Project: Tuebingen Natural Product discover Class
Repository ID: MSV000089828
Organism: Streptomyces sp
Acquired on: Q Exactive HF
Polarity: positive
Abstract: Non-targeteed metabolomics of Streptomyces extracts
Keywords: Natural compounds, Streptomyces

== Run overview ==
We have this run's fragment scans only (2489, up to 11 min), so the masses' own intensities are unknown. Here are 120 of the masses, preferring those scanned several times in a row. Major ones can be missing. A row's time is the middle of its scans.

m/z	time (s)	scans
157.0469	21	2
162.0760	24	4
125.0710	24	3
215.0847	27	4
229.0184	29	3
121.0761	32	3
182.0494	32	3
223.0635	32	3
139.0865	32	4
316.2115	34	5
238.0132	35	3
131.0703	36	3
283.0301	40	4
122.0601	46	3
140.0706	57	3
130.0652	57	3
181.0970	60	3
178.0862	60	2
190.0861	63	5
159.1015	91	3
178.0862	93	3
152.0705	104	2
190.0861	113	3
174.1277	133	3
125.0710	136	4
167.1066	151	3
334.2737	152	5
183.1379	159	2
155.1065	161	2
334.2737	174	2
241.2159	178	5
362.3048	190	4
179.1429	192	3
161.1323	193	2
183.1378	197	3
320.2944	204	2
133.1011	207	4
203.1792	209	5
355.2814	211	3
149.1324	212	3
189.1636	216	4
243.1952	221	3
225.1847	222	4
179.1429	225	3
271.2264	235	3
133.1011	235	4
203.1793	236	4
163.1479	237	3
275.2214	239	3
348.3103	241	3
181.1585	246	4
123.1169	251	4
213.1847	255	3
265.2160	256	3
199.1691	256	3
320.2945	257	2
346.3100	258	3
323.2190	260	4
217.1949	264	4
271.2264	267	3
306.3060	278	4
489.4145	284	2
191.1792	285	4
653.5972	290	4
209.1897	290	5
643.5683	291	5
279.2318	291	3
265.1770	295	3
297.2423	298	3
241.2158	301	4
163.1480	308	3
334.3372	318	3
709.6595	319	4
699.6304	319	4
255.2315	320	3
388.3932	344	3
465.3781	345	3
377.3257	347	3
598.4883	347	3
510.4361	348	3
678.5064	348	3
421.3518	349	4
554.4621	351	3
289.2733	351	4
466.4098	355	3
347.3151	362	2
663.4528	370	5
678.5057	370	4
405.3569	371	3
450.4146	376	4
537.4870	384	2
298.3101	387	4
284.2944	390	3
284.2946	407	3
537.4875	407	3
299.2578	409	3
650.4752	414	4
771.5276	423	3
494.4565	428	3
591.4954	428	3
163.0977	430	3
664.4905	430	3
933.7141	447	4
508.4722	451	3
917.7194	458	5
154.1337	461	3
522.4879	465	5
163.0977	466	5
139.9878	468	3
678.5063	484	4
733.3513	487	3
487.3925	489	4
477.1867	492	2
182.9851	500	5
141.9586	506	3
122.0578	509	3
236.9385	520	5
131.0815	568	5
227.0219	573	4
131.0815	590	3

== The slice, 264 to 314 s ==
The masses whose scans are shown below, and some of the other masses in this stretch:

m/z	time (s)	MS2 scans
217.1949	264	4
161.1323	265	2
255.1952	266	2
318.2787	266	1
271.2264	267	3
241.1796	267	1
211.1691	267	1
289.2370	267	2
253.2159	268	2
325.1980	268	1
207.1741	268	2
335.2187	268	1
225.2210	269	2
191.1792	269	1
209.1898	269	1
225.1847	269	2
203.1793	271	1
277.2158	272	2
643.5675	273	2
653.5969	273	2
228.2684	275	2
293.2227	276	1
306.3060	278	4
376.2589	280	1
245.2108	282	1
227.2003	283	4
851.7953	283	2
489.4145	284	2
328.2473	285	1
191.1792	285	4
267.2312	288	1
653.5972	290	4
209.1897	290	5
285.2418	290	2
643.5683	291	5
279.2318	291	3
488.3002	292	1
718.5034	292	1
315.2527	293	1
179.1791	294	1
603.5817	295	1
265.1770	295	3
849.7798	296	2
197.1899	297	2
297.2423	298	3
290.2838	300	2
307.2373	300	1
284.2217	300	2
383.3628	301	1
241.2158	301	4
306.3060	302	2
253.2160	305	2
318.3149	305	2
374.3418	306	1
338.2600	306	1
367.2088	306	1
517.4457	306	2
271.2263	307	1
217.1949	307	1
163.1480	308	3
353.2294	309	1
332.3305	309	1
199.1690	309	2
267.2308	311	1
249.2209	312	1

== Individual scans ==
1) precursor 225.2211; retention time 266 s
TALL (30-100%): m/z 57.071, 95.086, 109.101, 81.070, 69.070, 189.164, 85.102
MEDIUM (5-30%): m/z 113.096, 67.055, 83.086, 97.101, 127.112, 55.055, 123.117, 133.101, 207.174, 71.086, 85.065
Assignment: The ion is C15H29O+. Estimated probability 1.00.
Peak formulas, by exact mass: 55.055 C4H7+; 57.071 C4H9+; 67.055 C5H7+; 69.070 C5H9+; 71.086 C5H11+; 81.070 C6H9+; 83.086 C6H11+; 85.065 C5H9O+; 85.102 C6H13+; 95.086 C7H11+; 97.101 C7H13+; 109.101 C8H13+; 113.096 C7H13O+; 123.117 C9H15+; 127.112 C8H15O+ (C7H14 lost)
Ranked candidates: 0.08 pentadec-2-en-4-one, CC=CC(=O)CCCCCCCCCCC as [M+H]+; 0.04 2-hydroxypentadecan-4-one, CCCCCCCCCCCC(=O)CC(C)O as [M+H-H2O]+; 0.03 1-hydroxypentadecan-4-one, CCCCCCCCCCCC(=O)CCCO as [M+H-H2O]+; 0.03 pentadec-3-en-2-one, CCCCCCCCCCCC=CC(C)=O as [M+H]+; 0.82 not listed

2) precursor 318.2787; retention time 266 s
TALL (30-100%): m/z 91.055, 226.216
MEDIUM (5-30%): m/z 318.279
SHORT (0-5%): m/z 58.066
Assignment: C21H36NO+; most likely C21H36NO as [M]+. No structure assigned. Estimated probability 0.94. Likely class: Benzene and substituted derivatives.
Peak formulas, by exact mass: 91.055 C7H7+; 226.216 C14H28NO+ (C7H8 lost); 318.279 precursor
Ranked candidates for C21H36NO [M]+: 0.23 CC(=O)CCCCCCCCCC[N+](C)(C)Cc1ccccc1 (in silico); 0.77 not listed

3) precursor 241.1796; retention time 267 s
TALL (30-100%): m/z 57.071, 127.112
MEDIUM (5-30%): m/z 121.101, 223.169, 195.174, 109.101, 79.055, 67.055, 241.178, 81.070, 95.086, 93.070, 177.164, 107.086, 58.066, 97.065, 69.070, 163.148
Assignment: The ion is C14H25O3+. Estimated probability 0.99.
Peak formulas, by exact mass: 57.071 C4H9+; 67.055 C5H7+; 69.070 C5H9+; 79.055 C6H7+; 81.070 C6H9+; 93.070 C7H9+; 95.086 C7H11+; 97.065 C6H9O+; 107.086 C8H11+; 109.101 C8H13+; 121.101 C9H13+; 127.112 C8H15O+; 163.148 C12H19+ (C2H6O3 lost); 177.164 C13H21+ (CH2O2 + H2O lost); 195.174 C13H23O+ (CH2O2 lost); 223.169 C14H23O2+ (H2O lost); 241.178 precursor

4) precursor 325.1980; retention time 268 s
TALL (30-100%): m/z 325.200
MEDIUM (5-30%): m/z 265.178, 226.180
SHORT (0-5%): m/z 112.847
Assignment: Best ion formula, uncertain: C16H30NaO5+. This ion alone may not settle the call. Estimated probability 0.56.
Peak formulas, by exact mass: 265.178 C14H26NaO3+ (C2H4O2 lost); 325.200 precursor

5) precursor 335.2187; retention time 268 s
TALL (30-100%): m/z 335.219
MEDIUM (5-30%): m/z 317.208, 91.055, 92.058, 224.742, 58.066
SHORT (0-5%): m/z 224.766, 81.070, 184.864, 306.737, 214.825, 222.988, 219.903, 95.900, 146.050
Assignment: The ion is C18H32NaO4+. This ion alone may not settle the call.

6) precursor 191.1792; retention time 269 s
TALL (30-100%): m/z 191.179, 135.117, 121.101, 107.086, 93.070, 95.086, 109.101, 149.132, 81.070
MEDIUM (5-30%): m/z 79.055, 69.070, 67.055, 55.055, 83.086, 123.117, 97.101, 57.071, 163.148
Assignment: The ion is C14H23+. Estimated probability 1.00.
Peak formulas, by exact mass: 55.055 C4H7+; 57.071 C4H9+; 67.055 C5H7+; 69.070 C5H9+; 79.055 C6H7+; 81.070 C6H9+; 83.086 C6H11+; 93.070 C7H9+ (C7H14 lost); 95.086 C7H11+ (C7H12 lost); 97.101 C7H13+ (C7H10 lost); 107.086 C8H11+ (C6H12 lost); 109.101 C8H13+ (C6H10 lost); 121.101 C9H13+ (C5H10 lost); 123.117 C9H15+ (C5H8 lost); 135.117 C10H15+ (C4H8 lost); 149.132 C11H17+ (C3H6 lost); 163.148 C12H19+ (C2H4 lost); 191.179 precursor

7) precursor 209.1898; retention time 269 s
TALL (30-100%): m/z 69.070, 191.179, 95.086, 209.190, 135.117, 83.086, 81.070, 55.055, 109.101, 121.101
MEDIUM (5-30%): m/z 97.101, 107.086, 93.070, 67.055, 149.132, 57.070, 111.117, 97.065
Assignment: The ion is C14H25O+. Estimated probability 1.00. Likely class: Fatty Acyls.
Peak formulas, by exact mass: 55.055 C4H7+; 57.070 C4H9+; 67.055 C5H7+; 69.070 C5H9+; 81.070 C6H9+; 83.086 C6H11+; 93.070 C7H9+; 95.086 C7H11+; 97.065 C6H9O+; 97.101 C7H13+; 107.086 C8H11+; 109.101 C8H13+; 111.117 C8H15+ (C6H10O lost); 121.101 C9H13+ (C5H12O lost); 135.117 C10H15+ (C4H10O lost); 149.132 C11H17+ (C3H8O lost); 191.179 C14H23+ (H2O lost); 209.190 precursor

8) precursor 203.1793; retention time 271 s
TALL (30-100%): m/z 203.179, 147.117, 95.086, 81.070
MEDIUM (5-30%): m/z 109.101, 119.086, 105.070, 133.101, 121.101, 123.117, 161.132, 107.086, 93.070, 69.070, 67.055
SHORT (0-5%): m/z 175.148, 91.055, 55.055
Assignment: The ion is C15H23+. Estimated probability 1.00.
Peak formulas, by exact mass: 55.055 C4H7+; 67.055 C5H7+; 69.070 C5H9+; 81.070 C6H9+; 91.055 C7H7+; 93.070 C7H9+; 95.086 C7H11+; 105.070 C8H9+ (C7H14 lost); 107.086 C8H11+ (C7H12 lost); 109.101 C8H13+ (C7H10 lost); 119.086 C9H11+ (C6H12 lost); 121.101 C9H13+ (C6H10 lost); 123.117 C9H15+ (C6H8 lost); 133.101 C10H13+ (C5H10 lost); 147.117 C11H15+ (C4H8 lost); 161.132 C12H17+ (C3H6 lost); 175.148 C13H19+ (C2H4 lost); 203.179 precursor

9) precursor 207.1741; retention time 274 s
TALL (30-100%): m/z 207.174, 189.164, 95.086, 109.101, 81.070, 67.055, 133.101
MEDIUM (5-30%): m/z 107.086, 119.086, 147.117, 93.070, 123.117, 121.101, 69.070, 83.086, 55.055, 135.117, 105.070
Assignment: The ion is C14H23O+. Estimated probability 1.00.
Peak formulas, by exact mass: 55.055 C4H7+; 67.055 C5H7+; 69.070 C5H9+; 81.070 C6H9+; 83.086 C6H11+; 93.070 C7H9+; 95.086 C7H11+; 105.070 C8H9+; 107.086 C8H11+; 109.101 C8H13+ (C6H10O lost); 119.086 C9H11+ (C5H12O lost); 121.101 C9H13+ (C5H10O lost); 123.117 C9H15+ (C5H8O lost); 133.101 C10H13+ (C4H10O lost); 135.117 C10H15+ (C4H8O lost); 147.117 C11H15+ (C3H8O lost); 189.164 C14H21+ (H2O lost); 207.174 precursor

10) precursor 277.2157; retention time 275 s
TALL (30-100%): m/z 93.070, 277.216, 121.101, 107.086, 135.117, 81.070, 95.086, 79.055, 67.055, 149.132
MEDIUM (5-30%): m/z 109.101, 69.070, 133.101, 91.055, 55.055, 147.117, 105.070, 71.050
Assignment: The ion is C18H29O2+. Estimated probability 1.00.
Peak formulas, by exact mass: 55.055 C4H7+; 67.055 C5H7+; 69.070 C5H9+; 71.050 C4H7O+; 79.055 C6H7+; 81.070 C6H9+; 91.055 C7H7+; 93.070 C7H9+; 95.086 C7H11+; 105.070 C8H9+; 107.086 C8H11+; 109.101 C8H13+; 121.101 C9H13+; 133.101 C10H13+; 135.117 C10H15+; 147.117 C11H15+; 149.132 C11H17+; 277.216 precursor

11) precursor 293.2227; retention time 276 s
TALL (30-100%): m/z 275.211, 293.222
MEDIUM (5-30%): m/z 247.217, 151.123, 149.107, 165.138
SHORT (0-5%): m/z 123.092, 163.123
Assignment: C17H29N2O2+; most likely C17H28N2O2 as [M+H]+. No structure assigned. Estimated probability 0.94.
Peak formulas, by exact mass: 123.092 C7H11N2+; 149.107 C9H13N2+; 151.123 C9H15N2+; 165.138 C10H17N2+; 247.217 C16H27N2+ (CH2O2 lost); 275.211 C17H27N2O+ (H2O lost); 293.222 precursor

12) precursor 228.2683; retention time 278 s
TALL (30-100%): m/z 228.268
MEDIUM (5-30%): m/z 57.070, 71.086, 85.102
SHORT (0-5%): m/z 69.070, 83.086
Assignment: The ion is C15H34N+. Estimated probability 1.00. Likely class: Organonitrogen compounds.
Peak formulas, by exact mass: 57.070 C4H9+; 69.070 C5H9+; 71.086 C5H11+; 85.102 C6H13+; 228.268 precursor

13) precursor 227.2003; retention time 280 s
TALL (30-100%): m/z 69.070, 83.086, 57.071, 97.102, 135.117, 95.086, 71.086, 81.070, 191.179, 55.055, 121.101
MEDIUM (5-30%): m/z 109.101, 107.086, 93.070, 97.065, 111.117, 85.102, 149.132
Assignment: The ion is C14H27O2+. Estimated probability 1.00.
Peak formulas, by exact mass: 55.055 C4H7+; 57.071 C4H9+; 69.070 C5H9+; 71.086 C5H11+; 81.070 C6H9+; 83.086 C6H11+; 85.102 C6H13+; 93.070 C7H9+; 95.086 C7H11+; 97.065 C6H9O+; 97.102 C7H13+; 107.086 C8H11+; 109.101 C8H13+; 111.117 C8H15+; 121.101 C9H13+; 149.132 C11H17+; 191.179 C14H23+ (2 H2O lost)

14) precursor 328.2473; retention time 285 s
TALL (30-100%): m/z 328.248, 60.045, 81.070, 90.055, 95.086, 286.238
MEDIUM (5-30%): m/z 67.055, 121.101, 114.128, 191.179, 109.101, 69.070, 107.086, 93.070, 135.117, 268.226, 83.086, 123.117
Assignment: Best ion formula, uncertain: C18H34NO4+. Estimated probability 0.70.
Peak formulas, by exact mass: 60.045 C2H6NO+; 67.055 C5H7+; 69.070 C5H9+; 81.070 C6H9+; 83.086 C6H11+; 90.055 C3H8NO2+; 93.070 C7H9+; 95.086 C7H11+; 107.086 C8H11+; 109.101 C8H13+; 114.128 C7H16N+; 121.101 C9H13+; 123.117 C9H15+; 135.117 C10H15+; 286.238 C16H32NO3+ (C2H2O lost); 328.248 precursor

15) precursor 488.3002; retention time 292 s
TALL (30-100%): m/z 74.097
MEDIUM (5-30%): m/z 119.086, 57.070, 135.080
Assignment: Formula candidates: C28H42NO6+ 0.85. If C28H42NO6+: fragment formulas: 135.080 C9H11O+, 119.086 C9H11+, 74.097 C4H12N+, 57.070 C4H9+.

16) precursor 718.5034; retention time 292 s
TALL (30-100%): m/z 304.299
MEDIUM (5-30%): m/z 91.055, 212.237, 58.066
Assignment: Low-mass fragments fit 91.055 C7H7+, 58.066 C3H8N+.

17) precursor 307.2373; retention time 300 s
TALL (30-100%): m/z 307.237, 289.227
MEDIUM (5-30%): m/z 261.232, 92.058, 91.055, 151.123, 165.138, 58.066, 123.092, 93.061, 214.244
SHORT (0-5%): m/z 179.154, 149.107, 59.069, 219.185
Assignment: C18H31N2O2+; most likely C18H30N2O2 as [M+H]+. No structure assigned.

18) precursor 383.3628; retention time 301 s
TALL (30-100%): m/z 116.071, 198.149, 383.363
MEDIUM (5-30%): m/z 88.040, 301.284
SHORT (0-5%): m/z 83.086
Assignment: C23H47N2O2+; most likely C23H46N2O2 as [M+H]+. No structure assigned. Estimated probability 0.79.
Peak formulas, by exact mass: 83.086 C6H11+; 88.040 C3H6NO2+; 116.071 C5H10NO2+; 198.149 C11H20NO2+; 383.363 precursor
Ranked candidates for C23H46N2O2 [M+H]+: 0.10 CCCCCCCCCCCCNCCCNC(=O)COC1CCCCC1 (in silico); 0.90 not listed

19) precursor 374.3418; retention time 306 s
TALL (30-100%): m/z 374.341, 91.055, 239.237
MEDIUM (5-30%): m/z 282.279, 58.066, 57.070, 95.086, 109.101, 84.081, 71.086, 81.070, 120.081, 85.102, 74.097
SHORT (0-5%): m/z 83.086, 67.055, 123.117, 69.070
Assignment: C25H44NO+; most likely C25H44NO as [M]+. No structure assigned. Estimated probability 0.83. Likely class: Benzene and substituted derivatives. A better scan would help confirm this.
Peak formulas, by exact mass: 57.070 C4H9+; 58.066 C3H8N+; 71.086 C5H11+; 74.097 C4H12N+; 81.070 C6H9+; 83.086 C6H11+; 84.081 C5H10N+; 85.102 C6H13+; 91.055 C7H7+; 95.086 C7H11+; 109.101 C8H13+; 120.081 C8H10N+; 239.237 C16H31O+; 282.279 C18H36NO+ (C7H8 lost); 374.341 precursor
Ranked candidates for C25H44NO [M]+: 0.14 CCCCCCCCCCCC(=O)CCCC[N+](C)(C)Cc1ccccc1 (in silico); 0.06 CCCCCCCCCCCCC(=O)CCC[N+](C)(C)Cc1ccccc1 (in silico); 0.80 not listed

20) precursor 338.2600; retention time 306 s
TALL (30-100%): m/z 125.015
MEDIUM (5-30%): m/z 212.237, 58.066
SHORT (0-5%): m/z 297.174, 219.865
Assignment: C21H37ClN+; most likely C21H37ClN as [M]+. No structure assigned. Estimated probability 0.86. Likely class: Benzene and substituted derivatives.
Peak formulas, by exact mass: 58.066 C3H8N+; 125.015 C7H6Cl+; 212.237 C14H30N+
Ranked candidates for C21H37ClN [M]+: 0.15 [chloro(phenyl)methyl]-dodecyl-dimethylazanium, CCCCCCCCCCCC[N+](C)(C)C(Cl)c1ccccc1; 0.09 (4-chlorophenyl)methyl-dodecyl-dimethylazanium, CCCCCCCCCCCC[N+](C)(C)Cc1ccc(Cl)cc1; 0.76 not listed

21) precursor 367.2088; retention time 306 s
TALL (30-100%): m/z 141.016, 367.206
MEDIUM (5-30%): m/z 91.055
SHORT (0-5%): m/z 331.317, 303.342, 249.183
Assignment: Best ion formula, uncertain: C18H32NaO6+. Estimated probability 0.86.
Peak formulas, by exact mass: 91.055 C7H7+; 141.016 C4H6NaO4+; 367.206 precursor
Ranked candidates for C18H32O6 [M+Na]+: 0.27 2-(3-carboxypropanoyloxy)tetradecanoic acid, CCCCCCCCCCCCC(OC(=O)CCC(=O)O)C(=O)O; 0.73 not listed

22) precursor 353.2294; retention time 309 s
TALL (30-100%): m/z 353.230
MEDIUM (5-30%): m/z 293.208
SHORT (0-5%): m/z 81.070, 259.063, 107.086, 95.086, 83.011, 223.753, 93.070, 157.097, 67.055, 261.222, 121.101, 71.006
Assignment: C18H34NaO5+; most likely C18H34O5 as [M+Na]+. No structure assigned. Estimated probability 0.93.
Peak formulas, by exact mass: 67.055 C5H7+; 81.070 C6H9+; 83.011 C2H4NaO2+; 93.070 C7H9+; 95.086 C7H11+; 107.086 C8H11+; 121.101 C9H13+; 261.222 C18H29O+; 293.208 C16H30NaO3+ (C2H4O2 lost); 353.230 precursor

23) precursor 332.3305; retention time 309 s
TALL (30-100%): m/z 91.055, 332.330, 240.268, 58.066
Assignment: [M]+ of C23H42N: Benzyl-dimethyl-tetradecylammonium, CCCCCCCCCCCCCC[N+](C)(C)Cc1ccccc1, or an isomer much like it. Estimated probability 0.97. Likely class: Benzene and substituted derivatives.
Peak formulas, by exact mass: 58.066 C3H8N+; 91.055 C7H7+; 240.268 C16H34N+ (C7H8 lost); 332.330 precursor

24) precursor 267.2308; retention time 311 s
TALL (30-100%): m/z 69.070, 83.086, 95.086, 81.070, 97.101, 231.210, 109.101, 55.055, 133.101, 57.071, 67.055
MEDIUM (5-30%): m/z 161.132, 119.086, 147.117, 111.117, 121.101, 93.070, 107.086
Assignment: The ion is C17H31O2+. Estimated probability 1.00.
Peak formulas, by exact mass: 55.055 C4H7+; 57.071 C4H9+; 67.055 C5H7+; 69.070 C5H9+; 81.070 C6H9+; 83.086 C6H11+; 93.070 C7H9+; 95.086 C7H11+; 97.101 C7H13+; 107.086 C8H11+; 109.101 C8H13+; 111.117 C8H15+; 119.086 C9H11+; 121.101 C9H13+; 133.101 C10H13+; 231.210 C17H27+ (2 H2O lost)

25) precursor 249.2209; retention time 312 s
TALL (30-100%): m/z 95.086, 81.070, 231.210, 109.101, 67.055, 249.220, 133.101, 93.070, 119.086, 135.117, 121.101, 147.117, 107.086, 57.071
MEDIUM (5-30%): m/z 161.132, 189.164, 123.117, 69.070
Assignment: Formula candidates: C17H29O+ 0.97. If C17H29O+: assigned product ions: 231.210 C17H27+, 189.164 C14H21+, 161.132 C12H17+, 147.117 C11H15+, 135.117 C10H15+, 133.101 C10H13+, 123.117 C9H15+, 121.101 C9H13+, 119.086 C9H11+, 109.101 C8H13+, 107.086 C8H11+, 95.086 C7H11+, 93.070 C7H9+, 81.070 C6H9+, 69.070 C5H9+, 67.055 C5H7+, 57.071 C4H9+. Mass differences fit H2O to 231.210.

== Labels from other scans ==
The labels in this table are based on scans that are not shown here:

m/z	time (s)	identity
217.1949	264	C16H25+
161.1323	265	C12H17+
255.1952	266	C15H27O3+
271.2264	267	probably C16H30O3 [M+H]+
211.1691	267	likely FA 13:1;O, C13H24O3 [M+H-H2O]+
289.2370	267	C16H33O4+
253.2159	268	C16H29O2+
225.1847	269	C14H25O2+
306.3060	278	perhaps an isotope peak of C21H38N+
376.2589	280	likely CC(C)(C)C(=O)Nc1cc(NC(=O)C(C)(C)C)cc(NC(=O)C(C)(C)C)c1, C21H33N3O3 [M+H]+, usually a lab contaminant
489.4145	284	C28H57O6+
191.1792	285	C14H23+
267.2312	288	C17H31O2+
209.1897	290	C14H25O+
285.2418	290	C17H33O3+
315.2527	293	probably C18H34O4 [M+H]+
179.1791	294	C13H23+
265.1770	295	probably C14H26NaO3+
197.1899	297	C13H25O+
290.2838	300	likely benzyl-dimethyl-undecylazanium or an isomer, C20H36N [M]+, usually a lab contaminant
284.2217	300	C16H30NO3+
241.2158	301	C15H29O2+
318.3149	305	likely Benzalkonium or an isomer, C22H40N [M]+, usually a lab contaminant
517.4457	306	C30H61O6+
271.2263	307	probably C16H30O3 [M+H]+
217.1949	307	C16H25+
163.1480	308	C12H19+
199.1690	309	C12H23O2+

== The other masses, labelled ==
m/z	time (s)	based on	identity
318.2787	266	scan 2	probably C21H36NO [M]+
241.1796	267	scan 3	C14H25O3+
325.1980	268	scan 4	tentatively C16H30NaO5+
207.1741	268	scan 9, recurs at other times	C14H23O+ (perhaps background, or a peak's tail)
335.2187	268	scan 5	probably C18H32NaO4+
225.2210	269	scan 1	C15H29O+
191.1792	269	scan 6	C14H23+
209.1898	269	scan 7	C14H25O+
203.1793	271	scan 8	C15H23+
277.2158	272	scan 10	C18H29O2+
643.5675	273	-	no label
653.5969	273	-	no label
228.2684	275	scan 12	C15H34N+
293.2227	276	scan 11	probably C17H28N2O2 [M+H]+
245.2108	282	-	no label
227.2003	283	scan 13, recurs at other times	C14H27O2+ (perhaps background, or a peak's tail)
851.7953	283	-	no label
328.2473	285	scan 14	tentatively C18H34NO4+
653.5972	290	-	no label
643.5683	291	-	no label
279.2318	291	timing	probably [M+H-2H2O]+ of the molecule that gives 315.2527 (C18H34O4)
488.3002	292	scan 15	no label
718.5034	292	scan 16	no label
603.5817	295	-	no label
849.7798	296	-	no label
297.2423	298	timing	probably [M+H-H2O]+ of the molecule that gives 315.2527 (C18H34O4)
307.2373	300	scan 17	probably C18H30N2O2 [M+H]+
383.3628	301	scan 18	probably C23H46N2O2 [M+H]+
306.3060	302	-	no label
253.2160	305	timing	probably [M+H-H2O]+ of the molecule that gives 271.2263 (C16H30O3)
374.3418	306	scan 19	probably C25H44NO [M]+
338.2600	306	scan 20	probably C21H37ClN [M]+
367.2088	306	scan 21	tentatively C18H32NaO6+
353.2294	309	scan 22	probably C18H34O5 [M+Na]+
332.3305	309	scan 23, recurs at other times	Benzyl-dimethyl-tetradecylammonium or an isomer, C23H42N [M]+, usually a lab contaminant (perhaps background, or a peak's tail)
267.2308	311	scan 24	C17H31O2+
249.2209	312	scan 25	no label

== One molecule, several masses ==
- At 293 s, 3 masses probably come from one molecule, C18H34O4: 315.2527 [M+H]+, 297.2423 [M+H-H2O]+ and 279.2318 [M+H-2H2O]+.
- At 307 s, 2 masses probably come from one molecule, C16H30O3: 271.2263 [M+H]+ and 253.2160 [M+H-H2O]+.